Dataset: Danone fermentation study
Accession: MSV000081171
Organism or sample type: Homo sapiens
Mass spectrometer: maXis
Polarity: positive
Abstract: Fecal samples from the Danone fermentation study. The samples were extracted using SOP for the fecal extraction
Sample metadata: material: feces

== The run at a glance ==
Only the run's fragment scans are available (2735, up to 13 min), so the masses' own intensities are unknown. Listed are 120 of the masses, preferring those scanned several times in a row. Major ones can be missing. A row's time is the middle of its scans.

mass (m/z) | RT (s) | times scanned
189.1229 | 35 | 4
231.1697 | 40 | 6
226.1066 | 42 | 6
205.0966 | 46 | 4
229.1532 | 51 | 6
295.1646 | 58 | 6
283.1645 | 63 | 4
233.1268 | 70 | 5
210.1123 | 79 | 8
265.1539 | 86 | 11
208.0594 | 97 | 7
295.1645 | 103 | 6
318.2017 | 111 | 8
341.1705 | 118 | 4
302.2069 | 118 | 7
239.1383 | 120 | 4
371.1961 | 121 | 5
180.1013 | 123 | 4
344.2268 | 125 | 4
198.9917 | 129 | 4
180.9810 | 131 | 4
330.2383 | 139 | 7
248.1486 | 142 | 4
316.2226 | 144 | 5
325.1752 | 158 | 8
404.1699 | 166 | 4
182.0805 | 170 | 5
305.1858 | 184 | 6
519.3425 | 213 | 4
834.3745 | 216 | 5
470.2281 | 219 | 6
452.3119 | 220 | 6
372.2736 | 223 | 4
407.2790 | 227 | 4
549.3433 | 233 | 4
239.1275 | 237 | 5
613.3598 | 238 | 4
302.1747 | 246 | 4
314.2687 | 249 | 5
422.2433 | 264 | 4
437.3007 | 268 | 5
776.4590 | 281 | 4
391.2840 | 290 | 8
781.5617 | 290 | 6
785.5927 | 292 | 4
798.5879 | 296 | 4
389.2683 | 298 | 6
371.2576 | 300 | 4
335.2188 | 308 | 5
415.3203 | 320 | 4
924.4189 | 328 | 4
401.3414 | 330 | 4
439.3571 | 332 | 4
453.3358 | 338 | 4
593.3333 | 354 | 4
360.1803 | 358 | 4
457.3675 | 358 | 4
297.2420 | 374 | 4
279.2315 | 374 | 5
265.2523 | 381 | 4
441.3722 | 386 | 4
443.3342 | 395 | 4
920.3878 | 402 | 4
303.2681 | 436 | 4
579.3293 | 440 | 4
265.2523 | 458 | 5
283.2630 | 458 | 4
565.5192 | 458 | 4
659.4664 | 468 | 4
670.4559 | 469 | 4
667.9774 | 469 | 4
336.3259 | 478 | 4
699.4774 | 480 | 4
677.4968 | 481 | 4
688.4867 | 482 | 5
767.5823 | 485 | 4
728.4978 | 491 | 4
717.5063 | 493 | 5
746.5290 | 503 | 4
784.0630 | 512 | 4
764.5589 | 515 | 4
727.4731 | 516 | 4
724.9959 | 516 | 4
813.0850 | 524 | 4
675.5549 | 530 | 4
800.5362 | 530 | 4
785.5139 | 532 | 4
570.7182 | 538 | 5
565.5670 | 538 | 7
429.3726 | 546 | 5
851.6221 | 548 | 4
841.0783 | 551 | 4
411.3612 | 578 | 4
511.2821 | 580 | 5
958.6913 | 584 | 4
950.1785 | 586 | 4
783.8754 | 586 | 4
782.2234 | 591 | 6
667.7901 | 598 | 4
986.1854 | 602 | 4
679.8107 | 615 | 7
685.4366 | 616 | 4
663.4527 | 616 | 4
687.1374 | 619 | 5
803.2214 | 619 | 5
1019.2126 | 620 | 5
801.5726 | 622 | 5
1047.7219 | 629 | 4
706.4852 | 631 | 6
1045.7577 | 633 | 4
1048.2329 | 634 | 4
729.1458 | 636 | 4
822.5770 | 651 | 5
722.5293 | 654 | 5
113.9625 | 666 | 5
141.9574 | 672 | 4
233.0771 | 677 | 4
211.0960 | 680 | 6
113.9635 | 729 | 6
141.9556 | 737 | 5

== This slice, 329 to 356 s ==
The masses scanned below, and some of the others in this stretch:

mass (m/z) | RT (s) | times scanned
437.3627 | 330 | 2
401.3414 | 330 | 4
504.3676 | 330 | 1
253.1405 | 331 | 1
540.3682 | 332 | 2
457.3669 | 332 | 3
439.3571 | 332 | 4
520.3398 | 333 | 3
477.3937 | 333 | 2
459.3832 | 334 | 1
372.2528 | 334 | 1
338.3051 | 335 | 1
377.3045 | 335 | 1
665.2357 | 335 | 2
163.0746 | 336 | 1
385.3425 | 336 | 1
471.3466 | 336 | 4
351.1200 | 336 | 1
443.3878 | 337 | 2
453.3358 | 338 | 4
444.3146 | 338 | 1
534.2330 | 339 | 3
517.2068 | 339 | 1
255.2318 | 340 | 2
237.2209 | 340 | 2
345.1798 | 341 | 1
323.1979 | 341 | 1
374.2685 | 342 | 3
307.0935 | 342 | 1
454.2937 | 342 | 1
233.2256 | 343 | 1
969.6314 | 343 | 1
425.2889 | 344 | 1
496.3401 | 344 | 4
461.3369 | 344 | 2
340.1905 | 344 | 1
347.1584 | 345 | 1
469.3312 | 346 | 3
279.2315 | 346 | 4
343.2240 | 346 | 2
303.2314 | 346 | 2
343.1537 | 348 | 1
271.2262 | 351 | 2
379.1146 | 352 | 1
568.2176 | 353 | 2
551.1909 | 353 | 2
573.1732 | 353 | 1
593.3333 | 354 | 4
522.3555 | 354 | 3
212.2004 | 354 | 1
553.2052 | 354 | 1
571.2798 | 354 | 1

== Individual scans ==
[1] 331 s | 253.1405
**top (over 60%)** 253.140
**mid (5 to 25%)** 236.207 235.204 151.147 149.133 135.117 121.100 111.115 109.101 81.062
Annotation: Ion formula probably C12H22NaO4+. The call may need more than this one scan.

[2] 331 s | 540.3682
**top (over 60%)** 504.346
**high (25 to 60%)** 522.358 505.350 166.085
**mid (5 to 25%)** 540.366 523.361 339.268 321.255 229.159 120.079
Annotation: Assigned product ions: 504.346 C33H46NO3+, 166.085 C9H12NO2+. [M+H]+ of C33H49NO5: Phe-DCA, CC(CCC(=O)NC(Cc1ccccc1)C(=O)O)C1CCC2C3CCC4CC(O)CCC4(C)C3CC(O)C12C, or an isomer much like it. Class: Steroids and steroid derivatives.

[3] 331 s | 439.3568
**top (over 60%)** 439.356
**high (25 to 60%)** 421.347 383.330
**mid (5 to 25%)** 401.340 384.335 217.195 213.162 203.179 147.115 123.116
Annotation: Ion formula C30H47O2+; adduct and structure open.

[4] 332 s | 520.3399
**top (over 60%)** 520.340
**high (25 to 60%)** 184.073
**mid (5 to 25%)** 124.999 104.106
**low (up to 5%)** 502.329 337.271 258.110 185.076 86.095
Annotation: Assigned product ions: 184.073 C5H15NO4P+, 124.999 C2H6O4P+, 104.106 C5H14NO+. Level 3: LPC 18:2 | C26H50NO7P | [M+H]+.

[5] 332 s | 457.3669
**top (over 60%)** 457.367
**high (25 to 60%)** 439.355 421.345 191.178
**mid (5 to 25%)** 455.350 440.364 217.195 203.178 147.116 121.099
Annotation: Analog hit: Panaxadiol | CC1(C)CCCC(C)(C2CCC3(C)C2C(O)CC2C4(C)CCC(O)C(C)(C)C4CCC23C)O1 | [M+H-H2O]+ | delta +13.9793 | +O -H2. Ion formula C30H49O3+. The scaffold is a hypothesis.

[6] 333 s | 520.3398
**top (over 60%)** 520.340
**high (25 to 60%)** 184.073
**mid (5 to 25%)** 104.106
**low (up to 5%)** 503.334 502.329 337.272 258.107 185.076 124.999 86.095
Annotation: Fragments are those of a lysophosphatidylcholine. Mass fits LPC 18:2, C26H50NO7P, as [M+H]+.

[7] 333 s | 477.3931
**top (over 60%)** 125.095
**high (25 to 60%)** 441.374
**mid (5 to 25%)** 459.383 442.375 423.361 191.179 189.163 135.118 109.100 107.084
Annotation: Tentatively CC(C)(O)C1CCC(C)(C2CCC3(C)C2C(O)CC2C4(C)CCC(O)C(C)(C)C4CCC23C)O1 or a related isomer (C30H52O4, [M+H]+).

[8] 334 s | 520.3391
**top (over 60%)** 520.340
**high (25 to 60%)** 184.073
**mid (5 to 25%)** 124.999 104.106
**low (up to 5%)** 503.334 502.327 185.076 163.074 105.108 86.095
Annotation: lysophosphatidylcholine; LPC 18:2; C26H50NO7P; [M+H]+.

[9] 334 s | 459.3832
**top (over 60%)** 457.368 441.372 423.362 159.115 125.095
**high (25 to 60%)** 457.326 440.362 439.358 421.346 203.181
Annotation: Elutes with scan 7, and the two masses fit one molecule, C30H52O4, as [M+H]+ there and [M+H-H2O]+ here. That would make the ion C30H51O3+.

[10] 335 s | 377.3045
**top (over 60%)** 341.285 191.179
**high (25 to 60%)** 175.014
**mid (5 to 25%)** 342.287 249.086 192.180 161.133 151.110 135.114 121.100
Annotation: Fragment formulas: 191.179 C14H23+, 161.133 C12H17+, 151.110 C10H15O+, 121.100 C9H13+. Ion formula C24H41O3+; adduct and structure open.

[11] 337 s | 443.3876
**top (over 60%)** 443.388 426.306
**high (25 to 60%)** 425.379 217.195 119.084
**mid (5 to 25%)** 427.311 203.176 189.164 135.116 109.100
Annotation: Ion formula C30H51O2+; adduct and structure open.

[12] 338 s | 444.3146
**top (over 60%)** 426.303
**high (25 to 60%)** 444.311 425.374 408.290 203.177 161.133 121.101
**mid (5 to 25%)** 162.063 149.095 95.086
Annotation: Mass differences fit H2O to 426.303. Small ions: 149.095 C10H13O+.

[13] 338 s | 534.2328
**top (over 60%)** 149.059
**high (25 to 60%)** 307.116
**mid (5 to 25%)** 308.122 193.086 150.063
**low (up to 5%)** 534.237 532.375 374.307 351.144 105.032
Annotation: C27H36NO10+; most likely C27H32O10 as [M+NH4]+. No structure assigned. Class: Benzene and substituted derivatives.
Candidates for C27H32O10 [M+NH4]+, with the chance of each:
- O=C(CCCC(=O)OCCOCCOC(=O)c1ccccc1)OCCOCCOC(=O)c1ccccc1 (in silico), p=0.20
- something else, p=0.80

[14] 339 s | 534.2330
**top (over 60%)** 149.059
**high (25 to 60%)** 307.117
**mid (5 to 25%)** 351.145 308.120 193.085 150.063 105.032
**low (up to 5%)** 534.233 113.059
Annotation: C27H36NO10+; most likely C27H32O10 as [M+NH4]+. No structure assigned.
Candidates for C27H32O10 [M+NH4]+, with the chance of each:
- O=C(CCCC(=O)OCCOCCOC(=O)c1ccccc1)OCCOCCOC(=O)c1ccccc1 (in silico), p=0.20
- something else, p=0.80

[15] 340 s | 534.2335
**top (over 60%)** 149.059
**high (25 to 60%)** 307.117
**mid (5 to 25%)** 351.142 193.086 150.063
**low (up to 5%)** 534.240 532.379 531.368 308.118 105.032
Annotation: C27H36NO10+; most likely C27H32O10 as [M+NH4]+. No structure assigned. Class: Benzene and substituted derivatives.
Candidates for C27H32O10 [M+NH4]+, with the chance of each:
- O=C(CCCC(=O)OCCOCCOC(=O)c1ccccc1)OCCOCCOC(=O)c1ccccc1 (in silico), p=0.20
- something else, p=0.80

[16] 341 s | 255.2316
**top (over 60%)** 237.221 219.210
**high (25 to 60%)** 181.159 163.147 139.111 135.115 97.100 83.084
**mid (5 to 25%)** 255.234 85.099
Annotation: Ion formula C16H31O2+; adduct and structure open.

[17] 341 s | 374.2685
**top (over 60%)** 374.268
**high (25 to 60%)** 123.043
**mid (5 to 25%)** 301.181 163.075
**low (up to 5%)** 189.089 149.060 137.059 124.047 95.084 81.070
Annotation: Ion formula C23H36NO3+; adduct and structure open. Class: Phenols.

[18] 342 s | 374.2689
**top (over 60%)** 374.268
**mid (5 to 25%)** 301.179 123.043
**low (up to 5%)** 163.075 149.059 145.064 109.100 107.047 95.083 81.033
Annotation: Fragment formulas: 301.179 C19H25O3+, 163.075 C10H11O2+, 123.043 C7H7O2+. Ion formula C23H36NO3+; adduct and structure open. Class: Phenols.

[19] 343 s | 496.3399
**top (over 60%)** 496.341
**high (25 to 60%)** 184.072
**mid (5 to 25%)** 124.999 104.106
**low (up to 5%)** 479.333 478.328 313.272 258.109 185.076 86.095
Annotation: [M+H]+ of LPC 16:0, C24H50NO7P (rule-based lipid annotation).

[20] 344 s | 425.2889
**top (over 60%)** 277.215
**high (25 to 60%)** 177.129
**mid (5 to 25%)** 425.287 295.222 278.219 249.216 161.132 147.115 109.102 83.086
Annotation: Assigned product ions: 277.215 C18H29O2+, 161.132 C12H17+, 147.115 C11H15+, 83.086 C6H11+. Ion formula probably C24H41O6+.
Candidates for C24H40O6 [M+H]+, with the chance of each:
- muqubilone, CC(=O)CCCC(C)(C)C(=O)CCC(C)=CCCC1(C)CCC(C(C)C(=O)O)OO1, p=0.21
- something else, p=0.79

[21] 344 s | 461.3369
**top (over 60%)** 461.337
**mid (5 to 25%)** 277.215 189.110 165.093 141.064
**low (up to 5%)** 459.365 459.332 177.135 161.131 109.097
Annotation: Ion formula probably C30H46NaO2+. This ion alone may not settle the call.

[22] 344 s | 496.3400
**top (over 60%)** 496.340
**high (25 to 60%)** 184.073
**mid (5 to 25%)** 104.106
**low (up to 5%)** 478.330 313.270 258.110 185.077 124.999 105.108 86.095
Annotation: Fragments are those of a lysophosphatidylcholine. Mass fits LPC 16:0, C24H50NO7P, as [M+H]+.

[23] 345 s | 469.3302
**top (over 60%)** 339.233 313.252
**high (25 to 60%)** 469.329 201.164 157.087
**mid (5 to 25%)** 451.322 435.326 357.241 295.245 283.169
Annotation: Assigned ions: 357.241 C23H33O3+, 313.252 C22H33O+, 283.169 C19H23O2+. Ion formula C30H45O4+; adduct and structure open.

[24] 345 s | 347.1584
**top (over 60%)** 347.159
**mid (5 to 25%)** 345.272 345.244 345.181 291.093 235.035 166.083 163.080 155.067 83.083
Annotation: Ion formula probably C14H29NaO6P+. This scan alone may not settle the call.

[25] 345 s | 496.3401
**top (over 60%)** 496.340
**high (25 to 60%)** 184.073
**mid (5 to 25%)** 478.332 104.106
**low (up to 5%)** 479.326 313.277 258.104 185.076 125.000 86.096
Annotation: LPC 16:0, C24H50NO7P, [M+H]+; lysophosphatidylcholine by its class-specific fragments.

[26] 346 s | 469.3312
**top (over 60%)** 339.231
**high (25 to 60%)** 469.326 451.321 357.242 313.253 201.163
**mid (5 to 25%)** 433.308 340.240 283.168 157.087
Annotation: Fragments: 357.242 C23H33O3+, 339.231 C23H31O2+, 283.168 C19H23O2+, 201.163 C15H21+. Ion formula C30H45O4+; adduct and structure open.

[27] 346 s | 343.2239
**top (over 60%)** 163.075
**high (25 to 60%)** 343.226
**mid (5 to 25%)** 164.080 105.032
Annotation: [M+Na]+ of C20H32O3, probably Grindelic acid, CC1=CCC2C(C)(C)CCCC2(C)C12CCC(C)(CC(=O)O)O2. This scan alone may not settle the call.
Candidates for C20H32O3 [M+Na]+, with the chance of each:
- Grindelic acid, CC1=CCC2C(C)(C)CCCC2(C)C12CCC(C)(CC(=O)O)O2, p=0.76
- something else, p=0.24

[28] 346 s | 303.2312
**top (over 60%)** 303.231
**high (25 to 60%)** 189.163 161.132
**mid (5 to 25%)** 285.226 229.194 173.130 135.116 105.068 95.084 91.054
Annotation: Ion formula C20H31O2+; adduct and structure open.

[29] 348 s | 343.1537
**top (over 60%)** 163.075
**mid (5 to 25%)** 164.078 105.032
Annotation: Fragments: 163.075 C10H11O2+, 105.032 C7H5O+. Likely Di(propylene glycol) dibenzoate, CC(COCC(C)OC(=O)c1ccccc1)OC(=O)c1ccccc1 or a close isomer (C20H22O5, [M+H]+). Class: Benzene and substituted derivatives.
Candidates for C20H22O5 [M+H]+, with the chance of each:
- Di(propylene glycol) dibenzoate, CC(COCC(C)OC(=O)c1ccccc1)OC(=O)c1ccccc1, p=0.34
- 2-(2-benzoyloxypropoxy)propyl benzoate, CC(COC(=O)c1ccccc1)OCC(C)OC(=O)c1ccccc1, p=0.11
- 3-(3-benzoyloxypropoxy)propyl benzoate, O=C(OCCCOCCCOC(=O)c1ccccc1)c1ccccc1, p=0.10
- 2-(1-benzoyloxypropan-2-yloxy)propyl benzoate, CC(COC(=O)c1ccccc1)OC(C)COC(=O)c1ccccc1, p=0.09
- something else, p=0.36

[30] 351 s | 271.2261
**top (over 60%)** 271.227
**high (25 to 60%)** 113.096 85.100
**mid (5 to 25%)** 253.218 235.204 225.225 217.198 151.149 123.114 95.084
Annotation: Mass differences fit 2 H2O to 235.204. Fragments: 235.204 C16H27O+, 113.096 C7H13O+, 95.084 C7H11+, 85.100 C6H13+. C16H31O3+; most likely C16H30O3 as [M+H]+. No structure assigned.

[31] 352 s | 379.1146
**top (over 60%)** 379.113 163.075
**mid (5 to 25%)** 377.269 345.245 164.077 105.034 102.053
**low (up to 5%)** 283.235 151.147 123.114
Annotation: Ion formula probably C20H20NaO6+. This scan alone may not settle the call.

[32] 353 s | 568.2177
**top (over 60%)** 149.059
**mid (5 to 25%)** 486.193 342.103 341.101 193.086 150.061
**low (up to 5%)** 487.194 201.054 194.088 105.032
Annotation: Assigned ions: 341.101 C19H17O6+, 193.086 C11H13O3+, 149.059 C9H9O2+. C30H34NO10+; most likely C30H30O10 as [M+NH4]+. No structure assigned. Class: Benzene and substituted derivatives.
Candidates for C30H30O10 [M+NH4]+, with the chance of each:
- O=C(OCCOCCOC(=O)c1ccccc1C(=O)OCCOCCOC(=O)c1ccccc1)c1ccccc1 (in silico), p=0.15
- O=C(OCCOCCOC(=O)c1ccc(C(=O)OCCOCCOC(=O)c2ccccc2)cc1)c1ccccc1 (in silico), p=0.06
- something else, p=0.79

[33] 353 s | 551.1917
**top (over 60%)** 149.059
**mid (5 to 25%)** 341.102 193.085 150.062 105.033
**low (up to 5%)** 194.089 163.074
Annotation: Appears at about the same time as scan 32, and together they fit one molecule, C30H30O10, as [M+NH4]+ there and [M+H]+ here. That would make the ion C30H31O10+.
Candidates for C30H30O10 [M+H]+, with the chance of each:
- O=C(OCCOCCOC(=O)c1ccccc1C(=O)OCCOCCOC(=O)c1ccccc1)c1ccccc1 (in silico), p=0.22
- something else, p=0.78

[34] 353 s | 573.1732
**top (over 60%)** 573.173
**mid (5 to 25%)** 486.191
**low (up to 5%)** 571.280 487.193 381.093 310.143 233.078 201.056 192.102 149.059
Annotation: Appears at about the same time as scan 32, and the two masses fit one molecule, C30H30O10, as [M+NH4]+ there and [M+Na]+ here. The ion is then C30H30NaO10+.

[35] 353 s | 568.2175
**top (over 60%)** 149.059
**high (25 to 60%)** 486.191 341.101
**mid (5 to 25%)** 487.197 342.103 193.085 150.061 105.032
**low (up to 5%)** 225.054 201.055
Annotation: Fragment formulas: 341.101 C19H17O6+, 193.085 C11H13O3+, 149.059 C9H9O2+. C30H34NO10+; most likely C30H30O10 as [M+NH4]+. No structure assigned. Class: Benzene and substituted derivatives.
Candidates for C30H30O10 [M+NH4]+, with the chance of each:
- O=C(OCCOCCOC(=O)c1ccccc1C(=O)OCCOCCOC(=O)c1ccccc1)c1ccccc1 (in silico), p=0.15
- O=C(OCCOCCOC(=O)c1ccc(C(=O)OCCOCCOC(=O)c2ccccc2)cc1)c1ccccc1 (in silico), p=0.06
- something else, p=0.79

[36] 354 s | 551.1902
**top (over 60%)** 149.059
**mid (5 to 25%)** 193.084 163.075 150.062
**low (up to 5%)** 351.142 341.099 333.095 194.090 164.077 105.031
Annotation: Comes out with scan 32, and together they fit one molecule, C30H30O10, as [M+NH4]+ there and [M+H]+ here. That would make the ion C30H31O10+.
Candidates for C30H30O10 [M+H]+, with the chance of each:
- O=C(OCCOCCOC(=O)c1ccccc1C(=O)OCCOCCOC(=O)c1ccccc1)c1ccccc1 (in silico), p=0.22
- something else, p=0.78

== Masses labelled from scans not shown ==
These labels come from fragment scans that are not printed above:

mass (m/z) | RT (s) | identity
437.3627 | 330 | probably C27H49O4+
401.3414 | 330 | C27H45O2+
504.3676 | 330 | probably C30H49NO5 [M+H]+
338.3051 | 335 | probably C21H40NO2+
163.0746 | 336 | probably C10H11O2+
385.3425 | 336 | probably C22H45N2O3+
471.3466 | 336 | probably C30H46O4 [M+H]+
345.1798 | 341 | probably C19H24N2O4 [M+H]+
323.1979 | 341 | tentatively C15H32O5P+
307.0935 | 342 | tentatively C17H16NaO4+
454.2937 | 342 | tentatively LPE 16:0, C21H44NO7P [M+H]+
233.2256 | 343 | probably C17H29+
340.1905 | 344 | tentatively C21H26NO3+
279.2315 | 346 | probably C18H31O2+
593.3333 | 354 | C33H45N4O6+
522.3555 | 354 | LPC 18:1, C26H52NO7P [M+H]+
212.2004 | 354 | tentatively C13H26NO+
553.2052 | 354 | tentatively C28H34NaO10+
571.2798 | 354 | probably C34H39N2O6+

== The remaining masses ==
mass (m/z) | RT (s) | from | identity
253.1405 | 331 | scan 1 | tentatively C12H22NaO4+
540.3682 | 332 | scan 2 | Phe-DCA or an isomer, C33H49NO5 [M+H]+
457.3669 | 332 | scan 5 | C30H49O3+
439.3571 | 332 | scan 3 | C30H47O2+
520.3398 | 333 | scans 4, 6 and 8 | LPC 18:2, C26H50NO7P [M+H]+
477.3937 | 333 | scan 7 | tentatively CC(C)(O)C1CCC(C)(C2CCC3(C)C2C(O)CC2C4(C)CCC(O)C(C)(C)C4CCC23C)O1 or an isomer, C30H52O4 [M+H]+
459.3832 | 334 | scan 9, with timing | probably [M+H-H2O]+ of the molecule that gives 477.3937 (C30H52O4)
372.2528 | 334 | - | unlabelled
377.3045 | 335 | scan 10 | probably C24H41O3+
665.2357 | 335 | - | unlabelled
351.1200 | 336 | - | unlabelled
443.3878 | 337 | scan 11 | probably C30H51O2+
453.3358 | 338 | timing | probably [M+H-H2O]+ of the molecule that gives 471.3466 (C30H46O4)
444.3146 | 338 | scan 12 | unlabelled
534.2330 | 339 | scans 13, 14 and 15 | probably C27H32O10 [M+NH4]+
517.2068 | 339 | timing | probably [M+H]+ of the molecule that gives 534.2330 (C27H32O10)
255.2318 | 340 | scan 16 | C16H31O2+
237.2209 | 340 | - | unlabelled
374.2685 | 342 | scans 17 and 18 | C23H36NO3+
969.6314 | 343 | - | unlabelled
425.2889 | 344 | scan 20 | tentatively C24H41O6+
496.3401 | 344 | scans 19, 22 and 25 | LPC 16:0, C24H50NO7P [M+H]+
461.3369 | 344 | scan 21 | tentatively C30H46NaO2+
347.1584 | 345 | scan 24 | tentatively C14H29NaO6P+
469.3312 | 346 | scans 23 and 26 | probably C30H45O4+
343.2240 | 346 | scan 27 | likely Grindelic acid, C20H32O3 [M+Na]+
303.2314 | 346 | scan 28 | probably C20H31O2+
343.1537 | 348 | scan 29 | likely Di(propylene glycol) dibenzoate or an isomer, C20H22O5 [M+H]+, usually a lab contaminant
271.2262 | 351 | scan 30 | probably C16H30O3 [M+H]+
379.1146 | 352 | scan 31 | tentatively C20H20NaO6+
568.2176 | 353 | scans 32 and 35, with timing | probably [M+NH4]+ of the molecule that gives 551.1909 (C30H30O10)
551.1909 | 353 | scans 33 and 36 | probably C30H30O10 [M+H]+
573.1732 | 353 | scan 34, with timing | probably [M+Na]+ of the molecule that gives 551.1909 (C30H30O10)

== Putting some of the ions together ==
- At 333 s, 2 masses probably come from one molecule, tentatively CC(C)(O)C1CCC(C)(C2CCC3(C)C2C(O)CC2C4(C)CCC(O)C(C)(C)C4CCC23C)O1 or an isomer (C30H52O4): 477.3937 [M+H]+ and 459.3832 [M+H-H2O]+.
- At 336 s, 2 masses probably come from one molecule, C30H46O4: 471.3466 [M+H]+ and 453.3358 [M+H-H2O]+.
- At 339 s, 2 masses probably come from one molecule, C27H32O10: 534.2330 [M+NH4]+ and 517.2068 [M+H]+.
- At 353 s, 3 masses probably come from one molecule, C30H30O10: 551.1909 [M+H]+, 573.1732 [M+Na]+ and 568.2176 [M+NH4]+.